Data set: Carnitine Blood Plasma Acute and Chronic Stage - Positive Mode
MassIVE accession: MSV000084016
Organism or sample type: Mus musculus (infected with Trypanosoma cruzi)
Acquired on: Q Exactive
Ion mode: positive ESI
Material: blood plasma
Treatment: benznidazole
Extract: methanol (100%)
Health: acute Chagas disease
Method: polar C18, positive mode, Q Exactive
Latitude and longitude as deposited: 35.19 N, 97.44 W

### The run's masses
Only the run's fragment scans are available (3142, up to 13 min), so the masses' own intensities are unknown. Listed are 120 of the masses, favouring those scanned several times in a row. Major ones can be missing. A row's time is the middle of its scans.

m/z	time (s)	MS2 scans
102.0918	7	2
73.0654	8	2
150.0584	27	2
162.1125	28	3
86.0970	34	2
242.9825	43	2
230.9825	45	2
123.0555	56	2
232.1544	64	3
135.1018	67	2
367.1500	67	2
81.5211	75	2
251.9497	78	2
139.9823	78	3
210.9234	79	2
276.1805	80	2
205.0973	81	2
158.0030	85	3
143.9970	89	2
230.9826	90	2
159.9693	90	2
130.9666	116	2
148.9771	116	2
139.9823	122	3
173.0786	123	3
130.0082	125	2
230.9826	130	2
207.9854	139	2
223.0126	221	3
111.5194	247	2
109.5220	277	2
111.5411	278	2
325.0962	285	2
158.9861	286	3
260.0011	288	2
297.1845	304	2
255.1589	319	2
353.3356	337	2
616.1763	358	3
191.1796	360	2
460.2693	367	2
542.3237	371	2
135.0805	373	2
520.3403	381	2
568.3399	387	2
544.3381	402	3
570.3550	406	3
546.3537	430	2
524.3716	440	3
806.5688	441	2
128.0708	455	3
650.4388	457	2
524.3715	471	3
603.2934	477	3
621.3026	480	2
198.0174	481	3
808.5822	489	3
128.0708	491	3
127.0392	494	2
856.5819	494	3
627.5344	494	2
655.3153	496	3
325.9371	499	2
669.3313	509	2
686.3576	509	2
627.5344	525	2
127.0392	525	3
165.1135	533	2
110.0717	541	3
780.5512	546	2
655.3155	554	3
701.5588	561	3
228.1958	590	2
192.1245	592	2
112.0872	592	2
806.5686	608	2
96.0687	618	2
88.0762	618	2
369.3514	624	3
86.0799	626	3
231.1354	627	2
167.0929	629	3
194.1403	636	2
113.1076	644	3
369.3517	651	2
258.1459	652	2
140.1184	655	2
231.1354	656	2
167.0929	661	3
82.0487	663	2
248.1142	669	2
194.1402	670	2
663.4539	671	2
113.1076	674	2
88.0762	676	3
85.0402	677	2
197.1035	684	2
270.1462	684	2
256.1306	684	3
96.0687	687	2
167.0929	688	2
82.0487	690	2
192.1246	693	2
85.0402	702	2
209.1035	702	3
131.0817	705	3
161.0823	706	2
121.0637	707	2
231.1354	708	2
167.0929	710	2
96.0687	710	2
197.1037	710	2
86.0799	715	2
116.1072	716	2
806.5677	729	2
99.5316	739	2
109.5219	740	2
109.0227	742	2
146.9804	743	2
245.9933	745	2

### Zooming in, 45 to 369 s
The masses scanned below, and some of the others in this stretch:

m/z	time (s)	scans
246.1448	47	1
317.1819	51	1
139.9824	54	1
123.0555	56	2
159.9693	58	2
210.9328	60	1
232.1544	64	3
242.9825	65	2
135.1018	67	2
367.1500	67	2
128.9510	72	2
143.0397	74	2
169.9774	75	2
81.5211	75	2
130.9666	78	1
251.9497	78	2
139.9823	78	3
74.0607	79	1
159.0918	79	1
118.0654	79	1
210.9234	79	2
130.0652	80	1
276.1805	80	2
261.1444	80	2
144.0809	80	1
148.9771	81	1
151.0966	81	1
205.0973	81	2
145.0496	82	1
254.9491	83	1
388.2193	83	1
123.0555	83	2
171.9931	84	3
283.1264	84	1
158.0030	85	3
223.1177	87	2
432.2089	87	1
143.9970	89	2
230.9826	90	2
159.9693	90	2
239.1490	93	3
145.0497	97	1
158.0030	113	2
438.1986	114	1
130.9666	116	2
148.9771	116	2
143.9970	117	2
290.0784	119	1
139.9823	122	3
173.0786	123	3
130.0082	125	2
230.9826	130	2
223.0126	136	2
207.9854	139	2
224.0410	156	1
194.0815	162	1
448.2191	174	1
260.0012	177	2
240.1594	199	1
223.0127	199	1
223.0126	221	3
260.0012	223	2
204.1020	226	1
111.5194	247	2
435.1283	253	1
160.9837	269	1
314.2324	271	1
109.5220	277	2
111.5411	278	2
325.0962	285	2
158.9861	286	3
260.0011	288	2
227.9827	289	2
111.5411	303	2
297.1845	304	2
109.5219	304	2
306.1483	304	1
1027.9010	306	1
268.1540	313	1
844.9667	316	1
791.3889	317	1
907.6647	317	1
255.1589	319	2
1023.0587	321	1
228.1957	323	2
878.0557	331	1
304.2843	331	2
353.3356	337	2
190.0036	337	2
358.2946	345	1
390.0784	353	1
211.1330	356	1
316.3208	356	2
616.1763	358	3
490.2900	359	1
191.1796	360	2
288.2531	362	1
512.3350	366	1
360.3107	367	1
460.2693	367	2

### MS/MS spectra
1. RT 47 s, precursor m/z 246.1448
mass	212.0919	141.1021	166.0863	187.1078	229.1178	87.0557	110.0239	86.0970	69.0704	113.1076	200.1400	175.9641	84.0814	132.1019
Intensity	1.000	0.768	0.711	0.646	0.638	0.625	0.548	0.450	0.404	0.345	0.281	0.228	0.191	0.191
C10H20N3O4+; most likely C10H19N3O4 as [M+H]+. No structure assigned. Class: Carboxylic acids and derivatives.
Peak formulas, by exact mass:
  200.1400 C9H18N3O2+
  187.1078 C8H15N2O3+
  166.0863 C9H12NO2+
  141.1021 C7H13N2O+
  132.1019 C6H14NO2+
  113.1076 C6H13N2+
  110.0239 C5H4NO2+
  87.0557 C3H7N2O+
  86.0970 C5H12N+
  84.0814 C5H10N+
  69.0704 C5H9+
Chance of each structure for C10H19N3O4 [M+H]+:
  Asparaginyl-Isoleucine, CCC(C)C(NC(=O)C(N)CC(N)=O)C(=O)O 0.18
  Asn-Leu, CC(C)CC(NC(=O)C(N)CC(N)=O)C(=O)O 0.04
  none of these 0.78

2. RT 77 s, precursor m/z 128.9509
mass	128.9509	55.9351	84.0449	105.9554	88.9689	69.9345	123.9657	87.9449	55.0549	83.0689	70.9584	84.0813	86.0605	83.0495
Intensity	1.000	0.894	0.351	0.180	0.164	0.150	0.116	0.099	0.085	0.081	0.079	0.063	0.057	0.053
Ion formula probably C2H3Cl2O2+. Some main peaks are unassigned, so the spectrum may be mixed.

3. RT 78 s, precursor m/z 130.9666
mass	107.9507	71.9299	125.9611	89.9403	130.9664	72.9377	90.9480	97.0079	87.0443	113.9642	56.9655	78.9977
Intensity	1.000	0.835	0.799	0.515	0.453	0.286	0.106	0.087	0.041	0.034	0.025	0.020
Likely inorganic or metal-containing ion.

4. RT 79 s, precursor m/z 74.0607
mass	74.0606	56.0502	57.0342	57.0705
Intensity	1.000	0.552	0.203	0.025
Ion formula probably C3H8NO+.
Peak formulas, by exact mass:
  74.0606 precursor
  57.0342 C3H5O+
  56.0502 C3H6N+
Chance of each structure for C3H7NO [M+H]+:
  2-aminoprop-2-en-1-ol, C=C(N)CO 0.15
  N-Methylacetamide, CNC(C)=O 0.11
  Propanamide, CCC(N)=O 0.09
  3-aminoprop-2-en-1-ol, NC=CCO 0.08
  Aminoacetone, CC(=O)CN 0.07
  none of these 0.50

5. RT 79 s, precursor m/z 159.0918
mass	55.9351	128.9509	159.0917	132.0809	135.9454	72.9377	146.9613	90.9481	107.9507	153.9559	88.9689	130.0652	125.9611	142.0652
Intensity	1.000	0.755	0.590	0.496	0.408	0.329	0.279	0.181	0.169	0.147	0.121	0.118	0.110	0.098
Likely inorganic or metal-containing ion.

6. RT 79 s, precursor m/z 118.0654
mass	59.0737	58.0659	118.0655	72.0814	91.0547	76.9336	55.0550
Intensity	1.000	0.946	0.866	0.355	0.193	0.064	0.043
Ion formula C8H8N+; adduct and structure open.

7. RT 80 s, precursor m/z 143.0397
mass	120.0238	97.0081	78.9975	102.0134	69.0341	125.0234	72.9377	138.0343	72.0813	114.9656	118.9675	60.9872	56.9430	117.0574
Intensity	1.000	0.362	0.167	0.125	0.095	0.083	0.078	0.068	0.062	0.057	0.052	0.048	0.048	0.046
Low-mass fragments fit 69.0341 C4H5O+.

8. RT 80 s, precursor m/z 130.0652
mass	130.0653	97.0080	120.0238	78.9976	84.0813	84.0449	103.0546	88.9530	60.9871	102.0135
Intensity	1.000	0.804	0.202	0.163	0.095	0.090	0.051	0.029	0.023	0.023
Ion formula C9H8N+; adduct and structure open. Some main peaks are unassigned, so the spectrum may be mixed.

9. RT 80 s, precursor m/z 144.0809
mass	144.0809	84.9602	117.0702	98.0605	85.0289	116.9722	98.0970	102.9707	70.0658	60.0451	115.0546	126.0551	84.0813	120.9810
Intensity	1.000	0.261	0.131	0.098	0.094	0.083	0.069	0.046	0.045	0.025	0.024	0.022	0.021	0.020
Ion formula probably C10H10N+. May be an in-source fragment.

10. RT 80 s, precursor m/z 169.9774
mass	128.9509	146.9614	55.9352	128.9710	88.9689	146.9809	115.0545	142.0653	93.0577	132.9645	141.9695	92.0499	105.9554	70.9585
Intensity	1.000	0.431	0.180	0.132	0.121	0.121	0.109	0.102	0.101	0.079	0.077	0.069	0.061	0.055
Likely inorganic or metal-containing ion.

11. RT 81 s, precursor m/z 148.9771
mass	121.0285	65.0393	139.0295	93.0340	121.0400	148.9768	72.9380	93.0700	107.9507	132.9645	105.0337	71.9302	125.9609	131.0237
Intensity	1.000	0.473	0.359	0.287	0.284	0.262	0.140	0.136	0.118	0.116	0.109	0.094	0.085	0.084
No annotation.

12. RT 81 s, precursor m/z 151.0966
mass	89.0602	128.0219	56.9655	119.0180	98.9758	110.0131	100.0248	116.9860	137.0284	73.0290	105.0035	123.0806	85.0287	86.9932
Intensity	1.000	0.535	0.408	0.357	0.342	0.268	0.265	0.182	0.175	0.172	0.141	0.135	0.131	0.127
[M+H]+ of C6H14O4, probably Triethylene glycol, OCCOCCOCCO. Some main peaks are unassigned, so the spectrum may be mixed.

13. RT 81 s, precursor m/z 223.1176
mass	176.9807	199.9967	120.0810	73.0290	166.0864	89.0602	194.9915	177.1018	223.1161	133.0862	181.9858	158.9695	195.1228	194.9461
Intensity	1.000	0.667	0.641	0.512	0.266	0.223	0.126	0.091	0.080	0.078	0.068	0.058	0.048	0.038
Low-mass fragments fit 133.0862 C6H13O3+, 120.0810 C8H10N+, 89.0602 C4H9O2+, 73.0290 C3H5O2+. Possible markers: 120.0810 (phenylalanine immonium), 89.0602 (polyethylene glycol unit).

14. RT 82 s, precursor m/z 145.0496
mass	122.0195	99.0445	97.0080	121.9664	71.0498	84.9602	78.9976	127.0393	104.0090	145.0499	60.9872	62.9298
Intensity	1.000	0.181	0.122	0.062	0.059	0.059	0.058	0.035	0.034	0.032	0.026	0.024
Ion formula C6H9O4+; adduct and structure open. Some main peaks are unassigned, so the spectrum may be mixed.

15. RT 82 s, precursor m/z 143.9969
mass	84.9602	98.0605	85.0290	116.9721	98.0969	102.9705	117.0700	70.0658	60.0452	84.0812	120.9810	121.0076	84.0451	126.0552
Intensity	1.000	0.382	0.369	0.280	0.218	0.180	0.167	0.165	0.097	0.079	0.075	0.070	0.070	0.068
Likely inorganic or metal-containing ion. This scan alone may not settle the call.

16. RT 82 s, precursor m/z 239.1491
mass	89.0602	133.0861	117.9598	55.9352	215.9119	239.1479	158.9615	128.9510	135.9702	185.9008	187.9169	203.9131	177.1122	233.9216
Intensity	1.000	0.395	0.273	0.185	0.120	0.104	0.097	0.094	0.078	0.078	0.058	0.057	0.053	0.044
[M+H]+ of C10H22O6, probably pentaethylene glycol, OCCOCCOCCOCCOCCO. Class: Organooxygen compounds.
Peak formulas, by exact mass:
  239.1479 precursor
  177.1122 C8H17O4+ (*CCOCCOCCOCCO)
  133.0861 C6H13O3+ (*CCOCCOCCO)
  89.0602 C4H9O2+ (*CCOCCO)
Chance of each structure for C10H22O6 [M+H]+:
  pentaethylene glycol, OCCOCCOCCOCCOCCO 0.80
  none of these 0.20

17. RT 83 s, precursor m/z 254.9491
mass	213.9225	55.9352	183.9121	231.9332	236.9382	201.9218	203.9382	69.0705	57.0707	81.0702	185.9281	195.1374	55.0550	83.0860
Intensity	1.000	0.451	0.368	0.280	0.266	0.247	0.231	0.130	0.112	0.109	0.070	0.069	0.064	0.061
Likely iron adduct ion: FeC7H6N3O2Cl+.

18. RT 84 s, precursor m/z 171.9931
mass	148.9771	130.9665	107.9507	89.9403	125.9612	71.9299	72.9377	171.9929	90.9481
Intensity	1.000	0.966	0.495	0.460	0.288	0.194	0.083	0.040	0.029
Likely inorganic or metal-containing ion.

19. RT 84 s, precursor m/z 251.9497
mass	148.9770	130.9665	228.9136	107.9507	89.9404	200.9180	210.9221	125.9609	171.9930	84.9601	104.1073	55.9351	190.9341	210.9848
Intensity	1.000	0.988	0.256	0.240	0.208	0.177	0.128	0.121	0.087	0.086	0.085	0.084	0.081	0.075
Likely inorganic or metal-containing ion.

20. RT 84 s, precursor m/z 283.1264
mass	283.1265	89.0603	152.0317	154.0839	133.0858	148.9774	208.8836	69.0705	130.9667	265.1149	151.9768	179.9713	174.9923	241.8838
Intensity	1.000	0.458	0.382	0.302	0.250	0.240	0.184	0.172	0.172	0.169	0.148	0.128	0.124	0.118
[M+Na]+ of C11H20N2O5; a weak lead is gamma-Glutamylleucine, CC(C)CC(NC(=O)CCC(N)C(=O)O)C(=O)O or something close to it. Class: Carboxylic acids and derivatives. This ion alone may not settle the call.
Peak formulas, by exact mass:
  283.1265 precursor
  154.0839 C6H13NNaO2+
  152.0317 C5H7NNaO3+
  133.0858 C6H13O3+
  89.0603 C4H9O2+
  69.0705 C5H9+

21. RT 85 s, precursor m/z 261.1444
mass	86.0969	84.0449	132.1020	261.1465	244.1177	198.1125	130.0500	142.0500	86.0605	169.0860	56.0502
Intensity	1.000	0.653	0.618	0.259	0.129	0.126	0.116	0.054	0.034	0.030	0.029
Appears at about the same time as scan 20, and the two masses fit one molecule, C11H20N2O5, as [M+Na]+ there and [M+H]+ here. [M+H]+, C11H20N2O5, CC(C)CC(NC(=O)CCC(N)C(=O)O)C(=O)O, gamma-Glutamylleucine [level 2] Isomers are not excluded. Compound class: Organic acids and derivatives / Carboxylic acids and derivatives.
Peak formulas, by exact mass:
  261.1465 precursor
  244.1177 C11H18NO5+
  198.1125 C10H16NO3+
  169.0860 C9H13O3+
  142.0500 C6H8NO3+
  132.1020 C6H14NO2+
  130.0500 C5H8NO3+
  86.0969 C5H12N+
  86.0605 C4H8NO+
  84.0449 C4H6NO+
  56.0502 C3H6N+

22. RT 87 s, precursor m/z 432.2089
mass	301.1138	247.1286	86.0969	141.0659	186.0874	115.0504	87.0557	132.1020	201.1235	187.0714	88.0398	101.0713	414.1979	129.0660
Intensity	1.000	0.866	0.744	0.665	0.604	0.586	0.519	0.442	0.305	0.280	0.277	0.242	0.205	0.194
C17H30N5O8+; most likely C17H29N5O8 as [M+H]+. No structure assigned. Class: Polypeptides.
Peak formulas, by exact mass:
  414.1979 C17H28N5O7+
  201.1235 C9H17N2O3+
  187.0714 C7H11N2O4+
  186.0874 C7H12N3O3+
  141.0659 C6H9N2O2+
  132.1020 C6H14NO2+
  129.0660 C5H9N2O2+
  115.0504 C4H7N2O2+
  101.0713 C4H9N2O+
  88.0398 C3H6NO2+
  87.0557 C3H7N2O+
  86.0969 C5H12N+

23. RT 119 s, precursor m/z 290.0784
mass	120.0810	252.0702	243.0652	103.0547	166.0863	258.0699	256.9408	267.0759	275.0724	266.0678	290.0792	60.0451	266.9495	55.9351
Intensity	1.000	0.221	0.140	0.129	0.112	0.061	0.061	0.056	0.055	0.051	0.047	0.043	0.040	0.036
Candidate ion formulas, none certain: C11H17NO6P+, score 0.28. Low-mass fragments fit 120.0810 C8H10N+, 103.0547 C8H7+. Possible markers: 120.0810 (phenylalanine immonium).

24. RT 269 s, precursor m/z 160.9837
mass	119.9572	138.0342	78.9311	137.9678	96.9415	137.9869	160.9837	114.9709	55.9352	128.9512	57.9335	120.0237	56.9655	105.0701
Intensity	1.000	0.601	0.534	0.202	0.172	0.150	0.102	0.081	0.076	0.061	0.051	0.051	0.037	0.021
Likely inorganic or metal-containing ion.

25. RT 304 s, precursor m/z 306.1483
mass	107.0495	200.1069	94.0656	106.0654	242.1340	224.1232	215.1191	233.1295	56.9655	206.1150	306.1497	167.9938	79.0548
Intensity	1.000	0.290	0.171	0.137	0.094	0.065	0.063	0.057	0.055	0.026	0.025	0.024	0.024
[M+H]+ of C20H19NO2; best candidate, uncertain: 2-[[N-[(2-hydroxyphenyl)methyl]anilino]methyl]phenol, Oc1ccccc1CN(Cc1ccccc1O)c1ccccc1. Class: Benzene and substituted derivatives.
Peak formulas, by exact mass:
  306.1497 precursor
  200.1069 C13H14NO+
  107.0495 C7H7O+
  106.0654 C7H8N+
  94.0656 C6H8N+
Chance of each structure for C20H19NO2 [M+H]+:
  2-[[N-[(2-hydroxyphenyl)methyl]anilino]methyl]phenol, Oc1ccccc1CN(Cc1ccccc1O)c1ccccc1 0.64
  none of these 0.36

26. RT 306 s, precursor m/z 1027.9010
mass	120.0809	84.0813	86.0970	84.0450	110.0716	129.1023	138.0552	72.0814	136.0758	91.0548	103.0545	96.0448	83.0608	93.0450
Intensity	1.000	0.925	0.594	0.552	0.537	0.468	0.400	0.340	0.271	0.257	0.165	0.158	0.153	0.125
Low-mass fragments fit 138.0552 C7H8NO2+, 120.0809 C8H10N+, 110.0716 C5H8N3+, 103.0545 C8H7+, 96.0448 C5H6NO+, 93.0450 C5H5N2+, 91.0548 C7H7+, 86.0970 C5H12N+, 84.0813 C5H10N+, 84.0450 C4H6NO+, 83.0608 C4H7N2+, 72.0814 C4H10N+. Possible markers: 120.0809 (phenylalanine immonium), 110.0716 (histidine immonium), 91.0548 (benzyl or tropylium).

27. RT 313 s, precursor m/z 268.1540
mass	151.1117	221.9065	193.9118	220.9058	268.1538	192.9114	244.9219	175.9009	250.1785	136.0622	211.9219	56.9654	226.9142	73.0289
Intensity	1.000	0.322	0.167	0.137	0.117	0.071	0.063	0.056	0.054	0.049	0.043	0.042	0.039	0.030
Ion formula probably C14H22NO4+.
Peak formulas, by exact mass:
  268.1538 precursor
  151.1117 C10H15O+

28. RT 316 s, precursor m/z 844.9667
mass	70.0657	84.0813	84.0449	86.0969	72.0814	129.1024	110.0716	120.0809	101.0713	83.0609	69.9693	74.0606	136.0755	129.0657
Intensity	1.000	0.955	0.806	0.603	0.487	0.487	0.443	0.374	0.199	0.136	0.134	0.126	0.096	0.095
Low-mass fragments fit 129.1024 C6H13N2O+, 129.0657 C5H9N2O2+, 120.0809 C8H10N+, 110.0716 C5H8N3+, 101.0713 C4H9N2O+, 86.0969 C5H12N+, 84.0813 C5H10N+, 84.0449 C4H6NO+, 83.0609 C4H7N2+, 74.0606 C3H8NO+, 72.0814 C4H10N+, 70.0657 C4H8N+. Possible markers: 120.0809 (phenylalanine immonium), 110.0716 (histidine immonium), 86.0969 (leucine or isoleucine immonium).

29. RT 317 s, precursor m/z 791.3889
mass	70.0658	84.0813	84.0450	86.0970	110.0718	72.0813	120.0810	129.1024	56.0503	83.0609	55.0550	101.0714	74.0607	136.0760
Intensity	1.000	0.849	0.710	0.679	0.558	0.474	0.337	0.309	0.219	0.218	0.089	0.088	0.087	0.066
Low-mass fragments fit 136.0760 C8H10NO+, 120.0810 C8H10N+, 110.0718 C5H8N3+, 101.0714 C4H9N2O+, 86.0970 C5H12N+, 84.0813 C5H10N+, 84.0450 C4H6NO+, 83.0609 C4H7N2+, 74.0607 C3H8NO+, 72.0813 C4H10N+, 70.0658 C4H8N+, 56.0503 C3H6N+, 55.0550 C4H7+. Possible markers: 120.0810 (phenylalanine immonium), 110.0718 (histidine immonium), 86.0970 (leucine or isoleucine immonium).

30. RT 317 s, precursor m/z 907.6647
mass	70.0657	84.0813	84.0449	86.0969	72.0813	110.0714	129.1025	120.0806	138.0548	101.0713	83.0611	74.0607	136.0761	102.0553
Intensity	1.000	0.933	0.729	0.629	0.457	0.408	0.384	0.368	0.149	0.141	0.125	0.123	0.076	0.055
Low-mass fragments fit 136.0761 C8H10NO+, 129.1025 C6H13N2O+, 120.0806 C8H10N+, 110.0714 C5H8N3+, 102.0553 C4H8NO2+, 101.0713 C4H9N2O+, 86.0969 C5H12N+, 84.0813 C5H10N+, 84.0449 C4H6NO+, 83.0611 C4H7N2+, 74.0607 C3H8NO+, 72.0813 C4H10N+, 70.0657 C4H8N+. Possible markers: 120.0806 (phenylalanine immonium), 110.0714 (histidine immonium), 86.0969 (leucine or isoleucine immonium).

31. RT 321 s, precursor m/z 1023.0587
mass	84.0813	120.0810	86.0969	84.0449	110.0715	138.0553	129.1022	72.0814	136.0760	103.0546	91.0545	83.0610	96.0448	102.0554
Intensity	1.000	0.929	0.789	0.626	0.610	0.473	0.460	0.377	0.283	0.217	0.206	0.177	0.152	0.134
Low-mass fragments fit 138.0553 C7H8NO2+, 136.0760 C8H10NO+, 120.0810 C8H10N+, 110.0715 C5H8N3+, 103.0546 C8H7+, 102.0554 C4H8NO2+, 96.0448 C5H6NO+, 91.0545 C7H7+, 86.0969 C5H12N+, 84.0813 C5H10N+, 84.0449 C4H6NO+, 83.0610 C4H7N2+, 72.0814 C4H10N+. Possible markers: 136.0760 (tyrosine immonium), 120.0810 (phenylalanine immonium), 110.0715 (histidine immonium).

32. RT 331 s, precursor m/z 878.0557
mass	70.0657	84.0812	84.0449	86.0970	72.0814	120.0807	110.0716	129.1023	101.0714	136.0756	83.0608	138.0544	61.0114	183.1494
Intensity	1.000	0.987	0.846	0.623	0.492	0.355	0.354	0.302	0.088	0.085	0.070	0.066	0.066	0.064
Low-mass fragments fit 120.0807 C8H10N+, 110.0716 C5H8N3+, 101.0714 C4H9N2O+, 86.0970 C5H12N+, 84.0812 C5H10N+, 84.0449 C4H6NO+, 83.0608 C4H7N2+, 72.0814 C4H10N+, 70.0657 C4H8N+. Possible markers: 120.0807 (phenylalanine immonium), 110.0716 (histidine immonium), 86.0970 (leucine or isoleucine immonium).

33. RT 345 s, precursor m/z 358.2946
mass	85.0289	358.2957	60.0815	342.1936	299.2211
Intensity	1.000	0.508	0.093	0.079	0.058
Ion formula C20H40NO4+; adduct and structure open. Class: Fatty Acyls.
Peak formulas, by exact mass:
  358.2957 precursor
  85.0289 C4H5O2+
  60.0815 C3H10N+

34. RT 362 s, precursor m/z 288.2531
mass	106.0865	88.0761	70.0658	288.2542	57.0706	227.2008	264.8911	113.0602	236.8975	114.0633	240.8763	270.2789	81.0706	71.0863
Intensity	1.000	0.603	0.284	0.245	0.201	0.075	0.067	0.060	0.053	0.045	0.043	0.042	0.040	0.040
[M+H]+, C16H33NO3, CCCCCCCCCCCC(=O)N(CCO)CCO, Lauryl diethanolamide [level 2] The spectrum does not place double bonds or branches. (Lipids and lipid-like molecules > Fatty Acyls).
Peak formulas, by exact mass:
  288.2542 precursor
  227.2008 C14H27O2+
  106.0865 C4H12NO2+
  88.0761 C4H10NO+
  81.0706 C6H9+
  71.0863 C5H11+
  70.0658 C4H8N+
  57.0706 C4H9+

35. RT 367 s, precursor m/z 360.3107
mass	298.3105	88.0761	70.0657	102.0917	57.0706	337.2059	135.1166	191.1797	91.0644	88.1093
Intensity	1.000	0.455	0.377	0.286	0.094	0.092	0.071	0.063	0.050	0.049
Ion formula C20H42NO4+; adduct and structure open.
Peak formulas, by exact mass:
  298.3105 C19H40NO+
  191.1797 C14H23+
  135.1166 C10H15+
  57.0706 C4H9+

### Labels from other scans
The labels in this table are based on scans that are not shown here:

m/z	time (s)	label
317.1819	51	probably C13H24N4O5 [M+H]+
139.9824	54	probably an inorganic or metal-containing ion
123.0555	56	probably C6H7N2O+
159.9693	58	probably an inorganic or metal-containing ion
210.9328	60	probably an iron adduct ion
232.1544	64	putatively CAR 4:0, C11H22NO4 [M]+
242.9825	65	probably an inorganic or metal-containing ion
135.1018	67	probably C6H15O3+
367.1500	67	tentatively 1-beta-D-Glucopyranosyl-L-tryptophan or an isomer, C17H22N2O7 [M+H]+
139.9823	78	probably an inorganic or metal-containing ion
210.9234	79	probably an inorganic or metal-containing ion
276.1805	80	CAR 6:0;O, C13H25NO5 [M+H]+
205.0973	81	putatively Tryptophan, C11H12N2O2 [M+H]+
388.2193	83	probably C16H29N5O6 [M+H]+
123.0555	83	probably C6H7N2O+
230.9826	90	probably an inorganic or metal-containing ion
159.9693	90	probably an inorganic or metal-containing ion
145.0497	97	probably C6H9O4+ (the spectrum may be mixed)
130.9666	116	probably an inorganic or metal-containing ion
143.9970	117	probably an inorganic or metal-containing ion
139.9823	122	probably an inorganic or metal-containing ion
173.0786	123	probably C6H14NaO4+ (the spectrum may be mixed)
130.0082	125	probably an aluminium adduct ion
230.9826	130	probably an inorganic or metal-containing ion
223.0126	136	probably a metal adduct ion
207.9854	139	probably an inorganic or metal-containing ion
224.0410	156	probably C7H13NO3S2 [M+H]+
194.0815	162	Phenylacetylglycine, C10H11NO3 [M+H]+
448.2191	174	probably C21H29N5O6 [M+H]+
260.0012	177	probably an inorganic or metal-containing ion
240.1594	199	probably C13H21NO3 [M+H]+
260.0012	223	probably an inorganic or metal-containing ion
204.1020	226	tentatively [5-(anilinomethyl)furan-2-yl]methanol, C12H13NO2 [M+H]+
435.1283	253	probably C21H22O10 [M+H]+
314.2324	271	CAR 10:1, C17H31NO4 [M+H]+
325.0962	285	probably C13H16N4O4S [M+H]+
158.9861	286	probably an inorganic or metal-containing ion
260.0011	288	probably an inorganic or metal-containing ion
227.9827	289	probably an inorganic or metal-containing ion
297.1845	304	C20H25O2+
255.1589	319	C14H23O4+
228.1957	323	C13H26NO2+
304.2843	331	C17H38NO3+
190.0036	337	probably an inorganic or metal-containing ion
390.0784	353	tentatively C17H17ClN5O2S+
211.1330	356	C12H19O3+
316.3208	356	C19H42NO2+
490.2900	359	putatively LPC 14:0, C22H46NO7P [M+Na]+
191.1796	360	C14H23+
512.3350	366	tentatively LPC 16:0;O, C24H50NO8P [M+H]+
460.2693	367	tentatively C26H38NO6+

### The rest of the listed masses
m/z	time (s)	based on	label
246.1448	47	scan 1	probably C10H19N3O4 [M+H]+
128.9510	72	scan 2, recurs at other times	tentatively C2H3Cl2O2+ (the spectrum may be mixed) (perhaps background, or a peak's tail)
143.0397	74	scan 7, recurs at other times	not assigned (perhaps background, or a peak's tail)
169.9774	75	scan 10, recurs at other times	probably an inorganic or metal-containing ion (perhaps background, or a peak's tail)
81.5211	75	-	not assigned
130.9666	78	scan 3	probably an inorganic or metal-containing ion
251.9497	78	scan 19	probably an inorganic or metal-containing ion
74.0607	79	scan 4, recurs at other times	tentatively C3H8NO+ (perhaps background, or a peak's tail)
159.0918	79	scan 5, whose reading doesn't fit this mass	not assigned
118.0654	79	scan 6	probably C8H8N+
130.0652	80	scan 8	probably C9H8N+ (the spectrum may be mixed)
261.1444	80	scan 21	putatively gamma-Glutamylleucine or an isomer, C11H20N2O5 [M+H]+
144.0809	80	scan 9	tentatively C10H10N+
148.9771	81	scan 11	not assigned
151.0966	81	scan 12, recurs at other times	likely Triethylene glycol, C6H14O4 [M+H]+ (the spectrum may be mixed), usually a lab contaminant (perhaps background, or a peak's tail)
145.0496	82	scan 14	probably C6H9O4+ (the spectrum may be mixed)
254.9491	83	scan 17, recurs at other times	probably an iron adduct ion (perhaps background, or a peak's tail)
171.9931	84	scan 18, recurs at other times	probably an inorganic or metal-containing ion (perhaps background, or a peak's tail)
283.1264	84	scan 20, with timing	probably [M+Na]+ of the molecule that gives 261.1444 (putatively gamma-Glutamylleucine or an isomer)
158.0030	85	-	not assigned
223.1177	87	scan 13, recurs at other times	not assigned (perhaps background, or a peak's tail)
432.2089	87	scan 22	probably C17H29N5O8 [M+H]+
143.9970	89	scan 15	probably an inorganic or metal-containing ion
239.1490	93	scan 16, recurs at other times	likely pentaethylene glycol, C10H22O6 [M+H]+, usually a lab contaminant (perhaps background, or a peak's tail)
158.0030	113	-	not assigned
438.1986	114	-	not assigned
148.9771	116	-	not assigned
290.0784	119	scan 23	not assigned
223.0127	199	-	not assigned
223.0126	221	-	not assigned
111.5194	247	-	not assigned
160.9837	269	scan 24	probably an inorganic or metal-containing ion
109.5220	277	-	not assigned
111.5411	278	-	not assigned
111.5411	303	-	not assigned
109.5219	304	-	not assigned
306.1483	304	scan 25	tentatively 2-[[N-[(2-hydroxyphenyl)methyl]anilino]methyl]phenol, C20H19NO2 [M+H]+
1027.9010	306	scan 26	not assigned
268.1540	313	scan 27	tentatively C14H22NO4+
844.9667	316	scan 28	not assigned
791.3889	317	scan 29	not assigned
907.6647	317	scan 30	not assigned
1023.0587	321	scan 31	not assigned
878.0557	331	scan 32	not assigned
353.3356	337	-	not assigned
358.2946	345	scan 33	C20H40NO4+
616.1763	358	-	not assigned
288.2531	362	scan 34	putatively Lauryl diethanolamide or an isomer, C16H33NO3 [M+H]+, usually a lab contaminant
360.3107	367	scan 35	C20H42NO4+

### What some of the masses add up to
- At 80 s, 2 masses probably come from one molecule, putatively gamma-Glutamylleucine or an isomer (C11H20N2O5): 261.1444 [M+H]+ and 283.1264 [M+Na]+.